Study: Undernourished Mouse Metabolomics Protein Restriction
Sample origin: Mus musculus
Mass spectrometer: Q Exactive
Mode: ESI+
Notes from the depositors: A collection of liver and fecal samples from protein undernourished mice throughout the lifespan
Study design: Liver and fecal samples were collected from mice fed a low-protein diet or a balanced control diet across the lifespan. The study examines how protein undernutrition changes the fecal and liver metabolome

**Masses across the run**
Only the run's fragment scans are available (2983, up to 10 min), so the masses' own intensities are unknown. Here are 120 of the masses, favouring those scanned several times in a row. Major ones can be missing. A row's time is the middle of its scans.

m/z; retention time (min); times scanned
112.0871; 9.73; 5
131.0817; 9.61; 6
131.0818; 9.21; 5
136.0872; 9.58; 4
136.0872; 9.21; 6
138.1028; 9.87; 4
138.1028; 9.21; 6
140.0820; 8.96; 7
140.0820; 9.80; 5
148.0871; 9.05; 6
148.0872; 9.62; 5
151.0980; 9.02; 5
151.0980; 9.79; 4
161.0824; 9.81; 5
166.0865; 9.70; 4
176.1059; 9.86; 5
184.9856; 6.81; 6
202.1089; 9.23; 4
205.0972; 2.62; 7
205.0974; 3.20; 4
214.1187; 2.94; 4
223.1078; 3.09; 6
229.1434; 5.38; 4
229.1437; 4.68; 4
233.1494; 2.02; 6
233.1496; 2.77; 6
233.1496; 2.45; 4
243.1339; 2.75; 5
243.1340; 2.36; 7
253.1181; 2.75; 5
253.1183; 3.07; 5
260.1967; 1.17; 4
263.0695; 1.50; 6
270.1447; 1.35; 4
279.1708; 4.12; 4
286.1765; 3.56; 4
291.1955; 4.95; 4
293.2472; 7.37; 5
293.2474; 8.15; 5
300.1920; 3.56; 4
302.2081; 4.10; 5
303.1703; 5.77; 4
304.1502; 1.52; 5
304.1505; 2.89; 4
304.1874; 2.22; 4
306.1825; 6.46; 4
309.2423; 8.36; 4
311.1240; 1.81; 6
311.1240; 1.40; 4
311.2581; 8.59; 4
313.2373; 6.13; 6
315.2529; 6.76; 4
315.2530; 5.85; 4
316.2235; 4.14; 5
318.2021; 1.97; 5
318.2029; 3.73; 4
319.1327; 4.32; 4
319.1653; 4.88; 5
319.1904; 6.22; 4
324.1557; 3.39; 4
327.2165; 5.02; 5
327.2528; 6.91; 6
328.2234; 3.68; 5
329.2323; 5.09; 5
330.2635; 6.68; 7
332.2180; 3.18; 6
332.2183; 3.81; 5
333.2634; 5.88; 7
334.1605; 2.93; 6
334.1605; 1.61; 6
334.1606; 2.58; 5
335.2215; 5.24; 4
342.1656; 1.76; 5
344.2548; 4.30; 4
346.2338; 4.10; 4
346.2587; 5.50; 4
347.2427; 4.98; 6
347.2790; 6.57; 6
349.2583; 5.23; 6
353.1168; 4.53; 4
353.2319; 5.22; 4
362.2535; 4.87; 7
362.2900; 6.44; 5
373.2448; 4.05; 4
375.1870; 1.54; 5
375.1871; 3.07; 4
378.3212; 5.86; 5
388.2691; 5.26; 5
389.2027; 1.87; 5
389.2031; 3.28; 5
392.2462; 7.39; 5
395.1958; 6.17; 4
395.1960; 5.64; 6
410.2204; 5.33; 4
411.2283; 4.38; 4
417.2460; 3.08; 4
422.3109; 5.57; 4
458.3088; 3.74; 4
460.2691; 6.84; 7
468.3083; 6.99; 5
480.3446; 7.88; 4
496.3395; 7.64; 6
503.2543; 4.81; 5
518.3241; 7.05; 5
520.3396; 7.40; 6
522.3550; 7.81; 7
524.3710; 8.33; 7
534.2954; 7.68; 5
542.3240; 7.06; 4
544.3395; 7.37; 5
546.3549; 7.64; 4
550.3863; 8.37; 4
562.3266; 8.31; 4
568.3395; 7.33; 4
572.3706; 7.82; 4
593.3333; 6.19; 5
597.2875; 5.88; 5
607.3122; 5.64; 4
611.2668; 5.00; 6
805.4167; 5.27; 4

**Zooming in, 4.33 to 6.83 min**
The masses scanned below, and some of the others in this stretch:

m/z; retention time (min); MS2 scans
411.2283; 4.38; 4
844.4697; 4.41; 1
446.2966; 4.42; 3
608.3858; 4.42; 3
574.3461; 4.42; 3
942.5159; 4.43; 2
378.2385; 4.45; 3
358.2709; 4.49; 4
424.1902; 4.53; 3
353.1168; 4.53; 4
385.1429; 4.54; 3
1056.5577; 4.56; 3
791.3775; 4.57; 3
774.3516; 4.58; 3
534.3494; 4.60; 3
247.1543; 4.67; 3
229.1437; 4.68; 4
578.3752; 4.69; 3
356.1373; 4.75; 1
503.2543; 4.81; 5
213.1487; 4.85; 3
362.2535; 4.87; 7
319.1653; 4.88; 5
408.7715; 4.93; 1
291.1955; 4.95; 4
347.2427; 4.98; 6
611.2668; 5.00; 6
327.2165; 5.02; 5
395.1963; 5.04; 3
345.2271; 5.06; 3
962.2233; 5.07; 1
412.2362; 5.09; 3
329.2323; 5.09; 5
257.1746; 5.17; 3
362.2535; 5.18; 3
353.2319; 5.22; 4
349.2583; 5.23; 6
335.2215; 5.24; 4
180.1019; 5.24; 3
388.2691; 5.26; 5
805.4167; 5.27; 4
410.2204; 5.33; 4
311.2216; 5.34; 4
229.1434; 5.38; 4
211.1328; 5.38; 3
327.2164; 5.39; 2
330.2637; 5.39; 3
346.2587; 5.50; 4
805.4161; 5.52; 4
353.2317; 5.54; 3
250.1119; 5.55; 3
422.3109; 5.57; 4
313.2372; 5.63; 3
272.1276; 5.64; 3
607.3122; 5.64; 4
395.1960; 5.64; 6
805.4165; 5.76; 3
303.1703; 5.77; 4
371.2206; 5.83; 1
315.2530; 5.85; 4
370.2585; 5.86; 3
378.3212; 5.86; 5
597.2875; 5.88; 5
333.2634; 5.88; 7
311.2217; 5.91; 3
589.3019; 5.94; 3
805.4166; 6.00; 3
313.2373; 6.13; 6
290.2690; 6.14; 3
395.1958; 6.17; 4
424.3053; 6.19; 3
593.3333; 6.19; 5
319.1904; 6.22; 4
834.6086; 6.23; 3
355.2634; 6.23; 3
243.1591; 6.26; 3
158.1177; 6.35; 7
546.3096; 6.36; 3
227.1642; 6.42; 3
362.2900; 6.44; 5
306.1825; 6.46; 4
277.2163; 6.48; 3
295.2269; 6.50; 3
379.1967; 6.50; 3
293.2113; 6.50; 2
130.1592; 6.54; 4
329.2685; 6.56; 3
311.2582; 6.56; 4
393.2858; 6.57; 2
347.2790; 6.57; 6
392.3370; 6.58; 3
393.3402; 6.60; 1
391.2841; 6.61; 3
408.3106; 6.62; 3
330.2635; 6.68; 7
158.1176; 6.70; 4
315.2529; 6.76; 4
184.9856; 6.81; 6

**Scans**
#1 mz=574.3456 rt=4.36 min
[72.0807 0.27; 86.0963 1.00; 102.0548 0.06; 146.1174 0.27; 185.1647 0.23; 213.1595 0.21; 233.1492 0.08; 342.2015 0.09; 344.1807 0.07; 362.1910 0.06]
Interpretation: C26H48N5O9+; most likely C26H47N5O9 as [M+H]+. No structure assigned. A better scan would help confirm this.
Peak formulas, by exact mass:
  72.0807 = C4H10N+
  86.0963 = C5H12N+
  102.0548 = C4H8NO2+
  146.1174 = C7H16NO2+
  185.1647 = C10H21N2O+
  213.1595 = C11H21N2O2+
  233.1492 = C10H21N2O4+
  342.2015 = C16H28N3O5+
  344.1807 = C15H26N3O6+
  362.1910 = C15H28N3O7+

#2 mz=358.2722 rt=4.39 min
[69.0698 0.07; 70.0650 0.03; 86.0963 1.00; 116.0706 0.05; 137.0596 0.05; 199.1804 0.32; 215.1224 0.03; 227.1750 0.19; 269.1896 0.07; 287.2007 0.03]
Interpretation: Low-mass fragments fit 116.0706 C5H10NO2+, 86.0963 C5H12N+, 69.0698 C5H9+.

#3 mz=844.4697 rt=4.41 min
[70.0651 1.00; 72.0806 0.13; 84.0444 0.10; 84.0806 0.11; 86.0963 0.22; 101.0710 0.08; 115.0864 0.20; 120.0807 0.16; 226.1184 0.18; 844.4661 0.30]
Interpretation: Low-mass fragments fit 120.0807 C8H10N+, 115.0864 C5H11N2O+, 101.0710 C4H9N2O+, 86.0963 C5H12N+, 84.0806 C5H10N+, 84.0444 C4H6NO+, 72.0806 C4H10N+, 70.0651 C4H8N+.

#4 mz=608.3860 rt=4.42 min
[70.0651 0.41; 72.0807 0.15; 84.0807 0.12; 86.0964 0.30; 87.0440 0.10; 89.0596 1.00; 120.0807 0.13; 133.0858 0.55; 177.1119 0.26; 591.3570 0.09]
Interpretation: Best ion formula, uncertain: C26H58NO14+.
Peak formulas, by exact mass:
  87.0440 = C4H7O2+
  89.0596 = C4H9O2+
  133.0858 = C6H13O3+
  177.1119 = C8H17O4+
  591.3570 = C26H55O14+ (NH3 lost)

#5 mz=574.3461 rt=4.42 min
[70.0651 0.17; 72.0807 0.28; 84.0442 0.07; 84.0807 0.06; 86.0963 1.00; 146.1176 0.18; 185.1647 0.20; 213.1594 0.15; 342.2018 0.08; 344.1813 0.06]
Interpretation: C26H48N5O9+; most likely C26H47N5O9 as [M+H]+. No structure assigned. A better scan would help confirm this.
Peak formulas, by exact mass:
  70.0651 = C4H8N+
  72.0807 = C4H10N+
  84.0442 = C4H6NO+
  84.0807 = C5H10N+
  86.0963 = C5H12N+
  146.1176 = C7H16NO2+
  185.1647 = C10H21N2O+
  213.1594 = C11H21N2O2+
  342.2018 = C16H28N3O5+
  344.1813 = C15H26N3O6+

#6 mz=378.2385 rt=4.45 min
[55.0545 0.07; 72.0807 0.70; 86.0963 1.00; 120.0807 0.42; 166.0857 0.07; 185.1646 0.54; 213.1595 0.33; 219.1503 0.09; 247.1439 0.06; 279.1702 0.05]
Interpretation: [M+H]+ of C20H31N3O4; a weak lead is Val-Phe-Ile, CCC(C)C(NC(=O)C(Cc1ccccc1)NC(=O)C(N)C(C)C)C(=O)O or something close to it. Class: Polypeptides.
Peak formulas, by exact mass:
  55.0545 = C4H7+
  72.0807 = C4H10N+
  86.0963 = C5H12N+
  120.0807 = C8H10N+
  166.0857 = C9H12NO2+
  185.1646 = C10H21N2O+
  213.1595 = C11H21N2O2+
  247.1439 = C14H19N2O2+
  279.1702 = C15H23N2O3+ (C5H9NO lost)

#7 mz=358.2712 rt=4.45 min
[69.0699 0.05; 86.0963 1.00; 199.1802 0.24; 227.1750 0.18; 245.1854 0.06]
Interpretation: C18H36N3O4+; most likely C18H35N3O4 as [M+H]+. No structure assigned.
Chance of each structure for C18H35N3O4 [M+H]+:
  Leu-leu-leu, CC(C)CC(N)C(=O)NC(CC(C)C)C(=O)NC(CC(C)C)C(=O)O: 0.15
  Ile-Ile-Ile, CCC(C)C(N)C(=O)NC(C(=O)NC(C(=O)O)C(C)CC)C(C)CC: 0.04
  something else: 0.81
Peak formulas, by exact mass:
  69.0699 = C5H9+
  86.0963 = C5H12N+
  199.1802 = C11H23N2O+
  227.1750 = C12H23N2O2+
  245.1854 = C12H25N2O3+

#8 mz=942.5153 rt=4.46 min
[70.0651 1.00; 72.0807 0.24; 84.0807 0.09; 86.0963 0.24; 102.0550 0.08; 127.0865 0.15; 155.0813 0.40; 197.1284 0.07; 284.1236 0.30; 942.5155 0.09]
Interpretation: Best ion formula, uncertain: C42H72N9O15+.
Peak formulas, by exact mass:
  70.0651 = C4H8N+
  72.0807 = C4H10N+
  84.0807 = C5H10N+
  86.0963 = C5H12N+
  102.0550 = C4H8NO2+
  127.0865 = C6H11N2O+
  155.0813 = C7H11N2O2+
  197.1284 = C10H17N2O2+
  284.1236 = C12H18N3O5+
  942.5155 = precursor

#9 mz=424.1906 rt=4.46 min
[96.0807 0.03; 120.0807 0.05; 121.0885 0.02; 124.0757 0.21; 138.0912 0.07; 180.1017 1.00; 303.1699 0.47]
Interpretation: Low-mass fragments fit 138.0912 C8H12NO+, 124.0757 C7H10NO+. Tentative formulas, best first: C20H30N3O5S+, score 0.19.

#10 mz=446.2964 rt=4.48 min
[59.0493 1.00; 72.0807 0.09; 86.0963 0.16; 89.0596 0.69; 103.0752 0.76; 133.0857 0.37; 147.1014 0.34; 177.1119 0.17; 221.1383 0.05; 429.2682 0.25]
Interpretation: Likely nonaethylene glycol monomethyl ether, COCCOCCOCCOCCOCCOCCOCCOCCOCCO (C19H40O10, [M+NH4]+). Class: Organooxygen compounds.
Chance of each structure for C19H40O10 [M+NH4]+:
  nonaethylene glycol monomethyl ether, COCCOCCOCCOCCOCCOCCOCCOCCOCCO: 0.73
  something else: 0.27
Peak formulas, by exact mass:
  59.0493 = C3H7O+
  89.0596 = C4H9O2+
  103.0752 = C5H11O2+ (*CCOCCOC)
  133.0857 = C6H13O3+
  147.1014 = C7H15O3+ (*CCOCCOCCOC)
  177.1119 = C8H17O4+
  221.1383 = C10H21O5+
  429.2682 = C19H41O10+ (NH3 lost)

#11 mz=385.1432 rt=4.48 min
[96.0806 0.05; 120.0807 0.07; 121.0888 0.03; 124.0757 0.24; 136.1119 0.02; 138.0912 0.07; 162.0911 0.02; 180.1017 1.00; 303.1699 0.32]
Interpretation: Low-mass fragments fit 138.0912 C8H12NO+, 124.0757 C7H10NO+, 120.0807 C8H10N+. Tentative formulas, best first: C17H25N2O6S+, score 0.38.

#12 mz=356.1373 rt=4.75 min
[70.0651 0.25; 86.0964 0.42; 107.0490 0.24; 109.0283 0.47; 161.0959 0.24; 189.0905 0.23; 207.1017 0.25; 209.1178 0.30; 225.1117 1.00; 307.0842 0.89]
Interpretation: Tentative formulas, best first: C13H26NO8S+, score 0.66. Assuming C13H26NO8S+: fragments: 307.0842 C12H19O7S+, 225.1117 C12H17O4+, 209.1178 C12H17O3+, 207.1017 C12H15O3+, 189.0905 C12H13O2+, 161.0959 C11H13O+, 109.0283 C6H5O2+, 107.0490 C7H7O+, 86.0964 C5H12N+, 70.0651 C4H8N+.

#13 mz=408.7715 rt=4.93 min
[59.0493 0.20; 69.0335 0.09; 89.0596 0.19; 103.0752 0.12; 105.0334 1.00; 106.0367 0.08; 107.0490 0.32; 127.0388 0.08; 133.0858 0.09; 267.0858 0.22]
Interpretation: Low-mass fragments fit 133.0858 C6H13O3+, 127.0388 C6H7O3+, 107.0490 C7H7O+, 103.0752 C5H11O2+, 89.0596 C4H9O2+, 69.0335 C4H5O+, 59.0493 C3H7O+.

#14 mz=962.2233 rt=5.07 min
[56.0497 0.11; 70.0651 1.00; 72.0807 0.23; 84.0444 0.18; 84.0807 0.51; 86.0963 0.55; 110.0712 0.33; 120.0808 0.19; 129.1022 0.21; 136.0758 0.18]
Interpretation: Low-mass fragments fit 136.0758 C8H10NO+, 129.1022 C6H13N2O+, 120.0808 C8H10N+, 110.0712 C5H8N3+, 86.0963 C5H12N+, 84.0807 C5H10N+, 84.0444 C4H6NO+, 72.0807 C4H10N+, 70.0651 C4H8N+, 56.0497 C3H6N+.

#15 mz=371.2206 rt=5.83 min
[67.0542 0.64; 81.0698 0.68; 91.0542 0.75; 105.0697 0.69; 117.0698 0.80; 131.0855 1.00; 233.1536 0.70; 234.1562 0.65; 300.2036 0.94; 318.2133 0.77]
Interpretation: Best ion formula, uncertain: C21H32NaO4+. A better scan would help confirm this.
Peak formulas, by exact mass:
  67.0542 = C5H7+
  81.0698 = C6H9+
  91.0542 = C7H7+
  105.0697 = C8H9+
  117.0698 = C9H9+
  131.0855 = C10H11+
  233.1536 = C15H21O2+

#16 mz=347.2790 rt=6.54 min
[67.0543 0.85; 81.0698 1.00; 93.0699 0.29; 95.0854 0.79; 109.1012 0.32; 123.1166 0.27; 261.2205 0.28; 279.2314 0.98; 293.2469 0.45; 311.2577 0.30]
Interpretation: C19H39O5+; most likely C19H38O5 as [M+H]+. No structure assigned. Class: Fatty Acyls.
Peak formulas, by exact mass:
  67.0543 = C5H7+
  81.0698 = C6H9+
  93.0699 = C7H9+
  95.0854 = C7H11+
  109.1012 = C8H13+
  123.1166 = C9H15+
  261.2205 = C18H29O+
  279.2314 = C18H31O2+
  293.2469 = C19H33O2+ (3 H2O lost)
  311.2577 = C19H35O3+ (2 H2O lost)

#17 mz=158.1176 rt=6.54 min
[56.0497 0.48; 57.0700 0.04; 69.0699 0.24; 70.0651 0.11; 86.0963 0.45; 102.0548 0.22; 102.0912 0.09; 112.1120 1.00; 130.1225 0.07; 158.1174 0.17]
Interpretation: C8H16NO2+; most likely C8H15NO2 as [M+H]+. No structure assigned.
Chance of each structure for C8H15NO2 [M+H]+:
  2-(ethenylamino)-4-methylpentanoic acid, C=CNC(CC(C)C)C(=O)O: 0.13
  2-methyl-4-(2-methylpropyl)-1,3-oxazolidin-5-one, CC(C)CC1NC(C)OC1=O: 0.04
  something else: 0.83
Peak formulas, by exact mass:
  56.0497 = C3H6N+
  69.0699 = C5H9+ (C3H7NO2 lost)
  70.0651 = C4H8N+ (C4H8O2 lost)
  86.0963 = C5H12N+ (C3H4O2 lost)
  102.0548 = C4H8NO2+ (C4H8 lost)
  102.0912 = C5H12NO+ (C3H4O lost)
  112.1120 = C7H14N+ (CH2O2 lost)
  130.1225 = C7H16NO+ (CO lost)
  158.1174 = precursor

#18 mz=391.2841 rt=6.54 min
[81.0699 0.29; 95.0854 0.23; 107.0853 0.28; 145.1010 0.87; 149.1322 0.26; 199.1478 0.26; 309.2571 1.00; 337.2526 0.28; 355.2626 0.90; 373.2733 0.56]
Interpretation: Ion formula C24H39O4+; adduct and structure open. Class: Steroids and steroid derivatives.
Peak formulas, by exact mass:
  81.0699 = C6H9+
  95.0854 = C7H11+
  107.0853 = C8H11+
  145.1010 = C11H13+
  149.1322 = C11H17+
  199.1478 = C15H19+
  309.2571 = C23H33+
  337.2526 = C24H33O+ (3 H2O lost)
  355.2626 = C24H35O2+ (2 H2O lost)
  373.2733 = C24H37O3+ (H2O lost)

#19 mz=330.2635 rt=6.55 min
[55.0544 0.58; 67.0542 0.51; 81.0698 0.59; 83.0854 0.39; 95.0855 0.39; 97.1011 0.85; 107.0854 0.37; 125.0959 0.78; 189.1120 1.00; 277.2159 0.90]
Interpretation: Ion formula C18H36NO4+; adduct and structure open. Class: Fatty Acyls.
Peak formulas, by exact mass:
  55.0544 = C4H7+
  67.0542 = C5H7+
  81.0698 = C6H9+
  83.0854 = C6H11+
  95.0855 = C7H11+
  97.1011 = C7H13+
  107.0854 = C8H11+
  125.0959 = C8H13O+
  189.1120 = C9H17O4+
  277.2159 = C18H29O2+ (2 H2O + NH3 lost)

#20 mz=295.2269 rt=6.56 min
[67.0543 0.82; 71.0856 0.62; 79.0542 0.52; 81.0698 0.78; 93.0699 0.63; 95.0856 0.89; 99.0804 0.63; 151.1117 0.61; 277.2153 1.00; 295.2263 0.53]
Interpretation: Ion formula C18H31O3+; adduct and structure open.
Peak formulas, by exact mass:
  67.0543 = C5H7+
  71.0856 = C5H11+
  79.0542 = C6H7+
  81.0698 = C6H9+
  93.0699 = C7H9+
  95.0856 = C7H11+
  99.0804 = C6H11O+
  151.1117 = C10H15O+
  277.2153 = C18H29O2+ (H2O lost)
  295.2263 = precursor

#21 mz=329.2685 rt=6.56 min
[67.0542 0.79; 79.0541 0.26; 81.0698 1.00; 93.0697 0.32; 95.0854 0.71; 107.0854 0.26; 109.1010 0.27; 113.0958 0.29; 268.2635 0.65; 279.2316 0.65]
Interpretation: Appears at about the same time as scan 16, and the two masses fit one molecule, C19H38O5, as [M+H]+ there and [M+H-H2O]+ here. The ion is then C19H37O4+.
Peak formulas, by exact mass:
  67.0542 = C5H7+
  79.0541 = C6H7+
  81.0698 = C6H9+
  93.0697 = C7H9+
  95.0854 = C7H11+
  107.0854 = C8H11+
  109.1010 = C8H13+
  113.0958 = C7H13O+
  279.2316 = C18H31O2+

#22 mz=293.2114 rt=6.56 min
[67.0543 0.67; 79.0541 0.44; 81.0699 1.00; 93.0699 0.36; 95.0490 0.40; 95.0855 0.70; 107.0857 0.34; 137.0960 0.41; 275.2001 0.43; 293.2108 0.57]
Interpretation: Ion formula C18H29O3+; adduct and structure open. Class: Fatty Acyls. May be an in-source fragment.
Peak formulas, by exact mass:
  67.0543 = C5H7+
  79.0541 = C6H7+
  81.0699 = C6H9+
  93.0699 = C7H9+
  95.0490 = C6H7O+
  95.0855 = C7H11+
  107.0857 = C8H11+
  137.0960 = C9H13O+
  275.2001 = C18H27O2+ (H2O lost)
  293.2108 = precursor

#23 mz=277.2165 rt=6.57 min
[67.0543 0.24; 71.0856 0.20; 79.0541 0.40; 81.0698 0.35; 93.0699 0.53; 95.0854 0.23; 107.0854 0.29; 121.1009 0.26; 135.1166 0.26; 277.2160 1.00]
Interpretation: Ion formula C18H29O2+; adduct and structure open.
Peak formulas, by exact mass:
  67.0543 = C5H7+
  71.0856 = C5H11+
  79.0541 = C6H7+
  81.0698 = C6H9+
  93.0699 = C7H9+
  95.0854 = C7H11+
  107.0854 = C8H11+
  121.1009 = C9H13+
  135.1166 = C10H15+
  277.2160 = precursor

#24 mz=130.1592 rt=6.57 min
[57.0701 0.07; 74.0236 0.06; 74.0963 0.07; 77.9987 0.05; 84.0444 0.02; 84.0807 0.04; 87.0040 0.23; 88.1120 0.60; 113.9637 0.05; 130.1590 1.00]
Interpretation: Ion formula C8H20N+; adduct and structure open. Class: Organonitrogen compounds.
Peak formulas, by exact mass:
  57.0701 = C4H9+ (C4H11N lost)
  74.0963 = C4H12N+ (C4H8 lost)
  88.1120 = C5H14N+ (C3H6 lost)
  130.1590 = precursor

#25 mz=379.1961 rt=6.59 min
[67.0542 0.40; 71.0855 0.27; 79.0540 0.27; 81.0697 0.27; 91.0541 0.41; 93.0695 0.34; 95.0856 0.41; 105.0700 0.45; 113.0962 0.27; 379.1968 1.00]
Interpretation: Best formula C17H30O9 as [M+H]+; not identified further.
Peak formulas, by exact mass:
  67.0542 = C5H7+
  71.0855 = C5H11+
  79.0540 = C6H7+
  81.0697 = C6H9+
  91.0541 = C7H7+
  93.0695 = C7H9+
  95.0856 = C7H11+
  105.0700 = C8H9+
  113.0962 = C7H13O+
  379.1968 = precursor

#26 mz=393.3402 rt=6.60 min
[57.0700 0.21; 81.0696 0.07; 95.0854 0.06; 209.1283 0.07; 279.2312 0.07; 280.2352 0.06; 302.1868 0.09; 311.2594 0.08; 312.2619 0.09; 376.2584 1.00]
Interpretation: Low-mass fragments fit 95.0854 C7H11+, 81.0696 C6H9+, 57.0700 C4H9+.

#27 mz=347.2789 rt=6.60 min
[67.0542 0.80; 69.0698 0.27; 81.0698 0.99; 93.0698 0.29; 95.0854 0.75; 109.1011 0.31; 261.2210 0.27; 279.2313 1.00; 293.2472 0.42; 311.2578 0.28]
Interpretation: C19H39O5+; most likely C19H38O5 as [M+H]+. No structure assigned. Class: Fatty Acyls.
Peak formulas, by exact mass:
  67.0542 = C5H7+
  69.0698 = C5H9+
  81.0698 = C6H9+
  93.0698 = C7H9+
  95.0854 = C7H11+
  109.1011 = C8H13+
  261.2210 = C18H29O+
  279.2313 = C18H31O2+
  293.2472 = C19H33O2+ (3 H2O lost)
  311.2578 = C19H35O3+ (2 H2O lost)

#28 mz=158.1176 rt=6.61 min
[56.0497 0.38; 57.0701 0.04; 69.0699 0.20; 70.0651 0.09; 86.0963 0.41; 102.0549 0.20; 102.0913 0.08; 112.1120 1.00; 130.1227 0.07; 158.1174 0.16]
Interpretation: C8H16NO2+; most likely C8H15NO2 as [M+H]+. No structure assigned.
Chance of each structure for C8H15NO2 [M+H]+:
  2-(ethenylamino)-4-methylpentanoic acid, C=CNC(CC(C)C)C(=O)O: 0.13
  2-methyl-4-(2-methylpropyl)-1,3-oxazolidin-5-one, CC(C)CC1NC(C)OC1=O: 0.04
  something else: 0.83
Peak formulas, by exact mass:
  56.0497 = C3H6N+
  57.0701 = C4H9+
  69.0699 = C5H9+ (C3H7NO2 lost)
  70.0651 = C4H8N+ (C4H8O2 lost)
  86.0963 = C5H12N+ (C3H4O2 lost)
  102.0549 = C4H8NO2+ (C4H8 lost)
  102.0913 = C5H12NO+ (C3H4O lost)
  112.1120 = C7H14N+ (CH2O2 lost)
  130.1227 = C7H16NO+ (CO lost)
  158.1174 = precursor

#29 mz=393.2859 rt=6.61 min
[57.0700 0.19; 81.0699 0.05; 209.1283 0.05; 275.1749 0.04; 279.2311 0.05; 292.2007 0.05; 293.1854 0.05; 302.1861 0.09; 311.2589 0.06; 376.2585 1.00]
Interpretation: C21H37N4O3+; most likely C21H33N3O3 as [M+NH4]+. No structure assigned.
Chance of each structure for C21H33N3O3 [M+NH4]+:
  CC(C)(C)C(=O)Nc1cc(NC(=O)C(C)(C)C)cc(NC(=O)C(C)(C)C)c1: 0.41
  CC(C)(C)C(=O)Nc1ccc(NC(=O)C(C)(C)C)c(NC(=O)C(C)(C)C)c1: 0.03
  something else: 0.56
Peak formulas, by exact mass:
  57.0700 = C4H9+
  81.0699 = C6H9+
  209.1283 = C11H17N2O2+
  275.1749 = C16H23N2O2+
  279.2311 = C18H31O2+
  292.2007 = C16H26N3O2+
  293.1854 = C16H25N2O3+
  311.2589 = C19H35O3+ (C2H2N4 lost)
  376.2585 = C21H34N3O3+ (NH3 lost)

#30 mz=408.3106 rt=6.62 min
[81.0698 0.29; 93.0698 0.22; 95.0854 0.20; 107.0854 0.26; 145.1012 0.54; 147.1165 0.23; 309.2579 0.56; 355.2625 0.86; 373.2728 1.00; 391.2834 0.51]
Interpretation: [M+NH4]+, C24H38O4, CC(CCC(=O)O)C1CCC2C3CCC4CC(O)CCC4(C)C3CC(=O)C12C, 12-Ketolithocholic acid [level 2] Regioisomers cannot be ruled out by MS2. Compound class: Steroids and steroid derivatives.
Peak formulas, by exact mass:
  81.0698 = C6H9+
  93.0698 = C7H9+
  95.0854 = C7H11+
  107.0854 = C8H11+
  145.1012 = C11H13+
  147.1165 = C11H15+
  309.2579 = C23H33+
  355.2625 = C24H35O2+ (2 H2O + NH3 lost)
  373.2728 = C24H37O3+ (H2O + NH3 lost)
  391.2834 = C24H39O4+ (NH3 lost)

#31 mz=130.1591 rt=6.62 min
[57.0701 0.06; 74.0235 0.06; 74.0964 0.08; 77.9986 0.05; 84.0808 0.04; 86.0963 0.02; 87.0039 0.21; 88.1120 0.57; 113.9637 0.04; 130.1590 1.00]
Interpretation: Ion formula C8H20N+; adduct and structure open. Class: Organonitrogen compounds.
Peak formulas, by exact mass:
  57.0701 = C4H9+ (C4H11N lost)
  74.0964 = C4H12N+ (C4H8 lost)
  88.1120 = C5H14N+ (C3H6 lost)
  130.1590 = precursor

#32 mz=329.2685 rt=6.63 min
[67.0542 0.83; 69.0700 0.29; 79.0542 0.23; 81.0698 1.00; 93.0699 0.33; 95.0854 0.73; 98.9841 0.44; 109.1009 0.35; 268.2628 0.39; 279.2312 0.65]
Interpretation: Comes out with scan 16, and the two masses fit one molecule, C19H38O5, as [M+H]+ there and [M+H-H2O]+ here. That would make the ion C19H37O4+.
Peak formulas, by exact mass:
  67.0542 = C5H7+
  69.0700 = C5H9+
  79.0542 = C6H7+
  81.0698 = C6H9+
  93.0699 = C7H9+
  95.0854 = C7H11+
  109.1009 = C8H13+
  279.2312 = C18H31O2+

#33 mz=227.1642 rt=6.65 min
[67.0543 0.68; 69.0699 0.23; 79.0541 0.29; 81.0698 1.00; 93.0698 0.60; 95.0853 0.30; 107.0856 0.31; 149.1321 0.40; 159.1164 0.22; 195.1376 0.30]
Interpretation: Ion formula C13H23O3+; adduct and structure open. Class: Fatty Acyls.
Peak formulas, by exact mass:
  67.0543 = C5H7+
  69.0699 = C5H9+
  79.0541 = C6H7+
  81.0698 = C6H9+
  93.0698 = C7H9+
  95.0853 = C7H11+
  107.0856 = C8H11+
  149.1321 = C11H17+ (C2H6O3 lost)
  159.1164 = C12H15+
  195.1376 = C12H19O2+ (CH4O lost)

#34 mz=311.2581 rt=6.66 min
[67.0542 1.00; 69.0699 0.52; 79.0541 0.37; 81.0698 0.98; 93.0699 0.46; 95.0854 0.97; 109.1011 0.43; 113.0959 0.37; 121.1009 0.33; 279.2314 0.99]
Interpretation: Comes out with scan 16, and the two masses fit one molecule, C19H38O5, as [M+H]+ there and [M+H-2H2O]+ here. The ion is then C19H35O3+.
Peak formulas, by exact mass:
  67.0542 = C5H7+
  69.0699 = C5H9+
  79.0541 = C6H7+
  81.0698 = C6H9+
  93.0699 = C7H9+
  95.0854 = C7H11+
  109.1011 = C8H13+
  113.0959 = C7H13O+
  121.1009 = C9H13+
  279.2314 = C18H31O2+ (CH4O lost)

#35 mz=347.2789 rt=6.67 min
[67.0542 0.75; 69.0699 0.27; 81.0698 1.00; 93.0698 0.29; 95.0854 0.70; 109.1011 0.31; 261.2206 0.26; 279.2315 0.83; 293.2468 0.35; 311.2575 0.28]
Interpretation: C19H39O5+; most likely C19H38O5 as [M+H]+. No structure assigned. Class: Fatty Acyls.
Peak formulas, by exact mass:
  67.0542 = C5H7+
  69.0699 = C5H9+
  81.0698 = C6H9+
  93.0698 = C7H9+
  95.0854 = C7H11+
  109.1011 = C8H13+
  261.2206 = C18H29O+
  279.2315 = C18H31O2+
  293.2468 = C19H33O2+ (3 H2O lost)
  311.2575 = C19H35O3+ (2 H2O lost)

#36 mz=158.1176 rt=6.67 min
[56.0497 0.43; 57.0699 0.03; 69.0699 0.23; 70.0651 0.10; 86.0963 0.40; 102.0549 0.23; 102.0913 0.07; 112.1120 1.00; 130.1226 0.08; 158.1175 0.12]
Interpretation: C8H16NO2+; most likely C8H15NO2 as [M+H]+. No structure assigned. Class: Carboxylic acids and derivatives.
Chance of each structure for C8H15NO2 [M+H]+:
  2-(ethenylamino)-4-methylpentanoic acid, C=CNC(CC(C)C)C(=O)O: 0.13
  2-methyl-4-(2-methylpropyl)-1,3-oxazolidin-5-one, CC(C)CC1NC(C)OC1=O: 0.04
  something else: 0.83
Peak formulas, by exact mass:
  56.0497 = C3H6N+
  69.0699 = C5H9+ (C3H7NO2 lost)
  70.0651 = C4H8N+ (C4H8O2 lost)
  86.0963 = C5H12N+ (C3H4O2 lost)
  102.0549 = C4H8NO2+ (C4H8 lost)
  102.0913 = C5H12NO+ (C3H4O lost)
  112.1120 = C7H14N+ (CH2O2 lost)
  130.1226 = C7H16NO+ (CO lost)
  158.1175 = precursor

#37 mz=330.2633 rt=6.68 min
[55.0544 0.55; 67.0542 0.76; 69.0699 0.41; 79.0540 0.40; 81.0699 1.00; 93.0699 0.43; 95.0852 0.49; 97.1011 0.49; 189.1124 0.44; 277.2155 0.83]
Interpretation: Ion formula C18H36NO4+; adduct and structure open.
Peak formulas, by exact mass:
  55.0544 = C4H7+
  67.0542 = C5H7+
  69.0699 = C5H9+
  79.0540 = C6H7+
  81.0699 = C6H9+
  93.0699 = C7H9+
  95.0852 = C7H11+
  97.1011 = C7H13+
  189.1124 = C9H17O4+
  277.2155 = C18H29O2+ (2 H2O + NH3 lost)

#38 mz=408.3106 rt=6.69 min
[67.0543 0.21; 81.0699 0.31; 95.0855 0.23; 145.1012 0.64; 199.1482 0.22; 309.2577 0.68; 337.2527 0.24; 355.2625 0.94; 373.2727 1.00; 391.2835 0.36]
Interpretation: C24H38O4, seen as [M+NH4]+. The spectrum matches 12-Ketolithocholic acid, CC(CCC(=O)O)C1CCC2C3CCC4CC(O)CCC4(C)C3CC(=O)C12C (MSI level 2). Belongs to Steroids and steroid derivatives.
Peak formulas, by exact mass:
  67.0543 = C5H7+
  81.0699 = C6H9+
  95.0855 = C7H11+
  145.1012 = C11H13+
  199.1482 = C15H19+
  309.2577 = C23H33+
  337.2527 = C24H33O+
  355.2625 = C24H35O2+ (2 H2O + NH3 lost)
  373.2727 = C24H37O3+ (H2O + NH3 lost)
  391.2835 = C24H39O4+ (NH3 lost)

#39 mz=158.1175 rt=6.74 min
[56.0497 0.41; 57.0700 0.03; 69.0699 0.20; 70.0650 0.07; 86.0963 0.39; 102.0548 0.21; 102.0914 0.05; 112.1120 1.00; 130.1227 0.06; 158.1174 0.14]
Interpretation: C8H16NO2+; most likely C8H15NO2 as [M+H]+. No structure assigned. Class: Carboxylic acids and derivatives.
Chance of each structure for C8H15NO2 [M+H]+:
  2-(ethenylamino)-4-methylpentanoic acid, C=CNC(CC(C)C)C(=O)O: 0.13
  2-methyl-4-(2-methylpropyl)-1,3-oxazolidin-5-one, CC(C)CC1NC(C)OC1=O: 0.04
  something else: 0.83
Peak formulas, by exact mass:
  56.0497 = C3H6N+
  69.0699 = C5H9+ (C3H7NO2 lost)
  70.0650 = C4H8N+ (C4H8O2 lost)
  86.0963 = C5H12N+ (C3H4O2 lost)
  102.0548 = C4H8NO2+ (C4H8 lost)
  102.0914 = C5H12NO+ (C3H4O lost)
  112.1120 = C7H14N+ (CH2O2 lost)
  130.1227 = C7H16NO+ (CO lost)
  158.1174 = precursor

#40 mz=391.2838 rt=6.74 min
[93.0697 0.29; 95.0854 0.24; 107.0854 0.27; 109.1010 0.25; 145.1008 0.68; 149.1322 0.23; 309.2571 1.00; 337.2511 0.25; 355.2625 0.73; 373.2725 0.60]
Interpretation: Elutes with scan 30, and the two masses fit one molecule, C24H38O4, as [M+NH4]+ there and [M+H]+ here. So this ion is probably C24H39O4+.
Peak formulas, by exact mass:
  93.0697 = C7H9+
  95.0854 = C7H11+
  107.0854 = C8H11+
  109.1010 = C8H13+
  145.1008 = C11H13+
  149.1322 = C11H17+
  309.2571 = C23H33+
  337.2511 = C24H33O+ (3 H2O lost)
  355.2625 = C24H35O2+ (2 H2O lost)
  373.2725 = C24H37O3+ (H2O lost)

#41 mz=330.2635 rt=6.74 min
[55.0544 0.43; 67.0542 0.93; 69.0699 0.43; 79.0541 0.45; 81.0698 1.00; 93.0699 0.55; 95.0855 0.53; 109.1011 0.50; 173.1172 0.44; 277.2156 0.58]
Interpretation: C18H36NO4+; most likely C18H32O4 as [M+NH4]+. No structure assigned.
Peak formulas, by exact mass:
  55.0544 = C4H7+
  67.0542 = C5H7+
  69.0699 = C5H9+
  79.0541 = C6H7+
  81.0698 = C6H9+
  93.0699 = C7H9+
  95.0855 = C7H11+
  109.1011 = C8H13+
  173.1172 = C9H17O3+
  277.2156 = C18H29O2+ (2 H2O + NH3 lost)

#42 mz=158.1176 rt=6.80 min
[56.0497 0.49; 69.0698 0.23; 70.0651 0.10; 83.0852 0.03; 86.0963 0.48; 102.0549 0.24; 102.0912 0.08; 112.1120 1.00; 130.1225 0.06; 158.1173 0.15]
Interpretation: C8H16NO2+; most likely C8H15NO2 as [M+H]+. No structure assigned.
Chance of each structure for C8H15NO2 [M+H]+:
  2-(ethenylamino)-4-methylpentanoic acid, C=CNC(CC(C)C)C(=O)O: 0.13
  2-methyl-4-(2-methylpropyl)-1,3-oxazolidin-5-one, CC(C)CC1NC(C)OC1=O: 0.04
  something else: 0.83
Peak formulas, by exact mass:
  56.0497 = C3H6N+
  69.0698 = C5H9+ (C3H7NO2 lost)
  70.0651 = C4H8N+ (C4H8O2 lost)
  86.0963 = C5H12N+ (C3H4O2 lost)
  102.0549 = C4H8NO2+ (C4H8 lost)
  102.0912 = C5H12NO+ (C3H4O lost)
  112.1120 = C7H14N+ (CH2O2 lost)
  130.1225 = C7H16NO+ (CO lost)
  158.1173 = precursor

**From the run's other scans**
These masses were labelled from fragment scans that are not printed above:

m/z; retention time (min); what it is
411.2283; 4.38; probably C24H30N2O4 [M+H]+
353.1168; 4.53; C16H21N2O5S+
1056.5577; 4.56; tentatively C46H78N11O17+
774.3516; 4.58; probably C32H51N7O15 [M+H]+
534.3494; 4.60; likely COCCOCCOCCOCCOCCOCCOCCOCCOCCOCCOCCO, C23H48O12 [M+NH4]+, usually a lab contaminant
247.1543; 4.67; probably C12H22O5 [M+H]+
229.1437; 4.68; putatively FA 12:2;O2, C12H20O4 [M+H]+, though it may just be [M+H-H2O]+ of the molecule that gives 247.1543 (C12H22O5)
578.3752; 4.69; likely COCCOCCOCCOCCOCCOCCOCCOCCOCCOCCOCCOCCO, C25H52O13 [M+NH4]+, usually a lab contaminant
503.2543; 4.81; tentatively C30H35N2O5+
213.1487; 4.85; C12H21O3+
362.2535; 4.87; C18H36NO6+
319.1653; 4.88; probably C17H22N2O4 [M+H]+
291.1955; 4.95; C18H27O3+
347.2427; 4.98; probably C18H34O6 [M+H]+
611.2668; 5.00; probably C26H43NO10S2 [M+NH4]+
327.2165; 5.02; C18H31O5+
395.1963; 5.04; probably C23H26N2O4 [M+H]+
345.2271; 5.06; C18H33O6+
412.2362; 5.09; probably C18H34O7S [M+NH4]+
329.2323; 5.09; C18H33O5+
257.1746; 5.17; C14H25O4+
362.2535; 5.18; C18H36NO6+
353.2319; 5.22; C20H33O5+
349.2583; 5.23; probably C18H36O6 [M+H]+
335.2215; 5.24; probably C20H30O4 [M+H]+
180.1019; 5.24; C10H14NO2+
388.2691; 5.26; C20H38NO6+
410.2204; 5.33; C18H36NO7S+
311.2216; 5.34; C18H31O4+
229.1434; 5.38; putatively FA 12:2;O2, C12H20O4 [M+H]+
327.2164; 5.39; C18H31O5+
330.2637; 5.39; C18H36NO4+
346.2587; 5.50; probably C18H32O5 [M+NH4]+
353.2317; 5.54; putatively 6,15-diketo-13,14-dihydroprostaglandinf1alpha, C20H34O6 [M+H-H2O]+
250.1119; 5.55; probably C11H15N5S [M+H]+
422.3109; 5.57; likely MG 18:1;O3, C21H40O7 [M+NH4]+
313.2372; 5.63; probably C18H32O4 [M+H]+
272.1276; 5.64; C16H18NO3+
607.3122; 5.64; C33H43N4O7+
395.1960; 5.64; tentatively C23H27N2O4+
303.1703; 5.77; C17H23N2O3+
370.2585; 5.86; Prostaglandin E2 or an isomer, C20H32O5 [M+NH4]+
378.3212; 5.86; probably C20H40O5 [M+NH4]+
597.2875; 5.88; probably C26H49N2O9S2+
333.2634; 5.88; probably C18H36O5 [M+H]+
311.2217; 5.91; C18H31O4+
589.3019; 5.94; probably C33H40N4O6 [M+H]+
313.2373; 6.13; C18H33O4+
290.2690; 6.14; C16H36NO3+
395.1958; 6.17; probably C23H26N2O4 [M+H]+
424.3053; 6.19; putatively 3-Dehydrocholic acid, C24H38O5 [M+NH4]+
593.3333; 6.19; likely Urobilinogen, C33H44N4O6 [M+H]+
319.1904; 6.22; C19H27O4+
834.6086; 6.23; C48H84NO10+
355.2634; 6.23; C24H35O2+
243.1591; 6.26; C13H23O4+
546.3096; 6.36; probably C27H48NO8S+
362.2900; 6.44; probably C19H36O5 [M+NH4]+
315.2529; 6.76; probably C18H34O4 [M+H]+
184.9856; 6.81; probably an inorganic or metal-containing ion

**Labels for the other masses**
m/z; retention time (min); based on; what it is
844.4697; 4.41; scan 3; unassigned
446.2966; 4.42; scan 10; likely nonaethylene glycol monomethyl ether, C19H40O10 [M+NH4]+, usually a lab contaminant
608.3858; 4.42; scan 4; tentatively C26H58NO14+
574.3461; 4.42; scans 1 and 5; probably C26H47N5O9 [M+H]+
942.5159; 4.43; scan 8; tentatively C42H72N9O15+
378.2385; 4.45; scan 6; tentatively Val-Phe-Ile or an isomer, C20H31N3O4 [M+H]+
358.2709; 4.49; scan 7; probably C18H35N3O4 [M+H]+
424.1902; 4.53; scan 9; unassigned
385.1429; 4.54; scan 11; unassigned
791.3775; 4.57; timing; probably [M+NH4]+ of the molecule that gives 774.3516 (C32H51N7O15)
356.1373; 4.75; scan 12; unassigned
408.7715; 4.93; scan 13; unassigned
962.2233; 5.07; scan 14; unassigned
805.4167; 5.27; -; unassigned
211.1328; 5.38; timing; probably [M+H-H2O]+ of the molecule that gives 229.1434 (putatively FA 12:2;O2)
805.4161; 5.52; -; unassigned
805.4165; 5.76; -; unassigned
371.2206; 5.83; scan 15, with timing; tentatively C21H32NaO4+, though it may just be [M+K]+ of the molecule that gives 333.2634 (C18H36O5)
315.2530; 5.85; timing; probably [M+H-H2O]+ of the molecule that gives 333.2634 (C18H36O5)
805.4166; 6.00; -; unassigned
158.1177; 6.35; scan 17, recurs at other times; probably C8H15NO2 [M+H]+ (perhaps background, or a peak's tail)
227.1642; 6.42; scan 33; C13H23O3+
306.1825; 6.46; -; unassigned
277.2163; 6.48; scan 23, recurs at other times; C18H29O2+ (perhaps background, or a peak's tail)
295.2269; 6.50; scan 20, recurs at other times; C18H31O3+ (perhaps background, or a peak's tail)
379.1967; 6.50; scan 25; probably C17H30O9 [M+H]+
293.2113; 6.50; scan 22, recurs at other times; C18H29O3+ (perhaps background, or a peak's tail)
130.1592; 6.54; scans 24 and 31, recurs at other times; C8H20N+ (perhaps background, or a peak's tail)
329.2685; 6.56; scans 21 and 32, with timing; probably [M+H-H2O]+ of the molecule that gives 347.2790 (C19H38O5)
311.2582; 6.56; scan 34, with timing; probably [M+H-2H2O]+ of the molecule that gives 347.2790 (C19H38O5)
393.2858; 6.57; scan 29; probably C21H33N3O3 [M+NH4]+
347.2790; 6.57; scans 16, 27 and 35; probably C19H38O5 [M+H]+
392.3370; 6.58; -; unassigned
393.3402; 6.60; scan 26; unassigned
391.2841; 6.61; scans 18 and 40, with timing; probably [M+H]+ of the molecule that gives 408.3106 (putatively 12-Ketolithocholic acid)
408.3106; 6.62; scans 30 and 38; putatively 12-Ketolithocholic acid, C24H38O4 [M+NH4]+
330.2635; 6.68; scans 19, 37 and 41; probably C18H32O4 [M+NH4]+
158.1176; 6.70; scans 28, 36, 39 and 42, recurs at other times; probably C8H15NO2 [M+H]+ (perhaps background, or a peak's tail)

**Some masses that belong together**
- At 4.58 min, 2 masses probably come from one molecule, C32H51N7O15: 774.3516 [M+H]+ and 791.3775 [M+NH4]+.
- At 5.38 min, 2 masses probably come from one molecule, putatively FA 12:2;O2 (C12H20O4): 229.1434 [M+H]+ and 211.1328 [M+H-H2O]+.
- At 5.88 min, 2 masses probably come from one molecule, C18H36O5: 333.2634 [M+H]+ and 315.2530 [M+H-H2O]+.
- At 6.57 min, 3 masses probably come from one molecule, C19H38O5: 347.2790 [M+H]+, 329.2685 [M+H-H2O]+ and 311.2582 [M+H-2H2O]+.
- At 6.62 min, 2 masses probably come from one molecule, putatively 12-Ketolithocholic acid (C24H38O4): 408.3106 [M+NH4]+ and 391.2841 [M+H]+.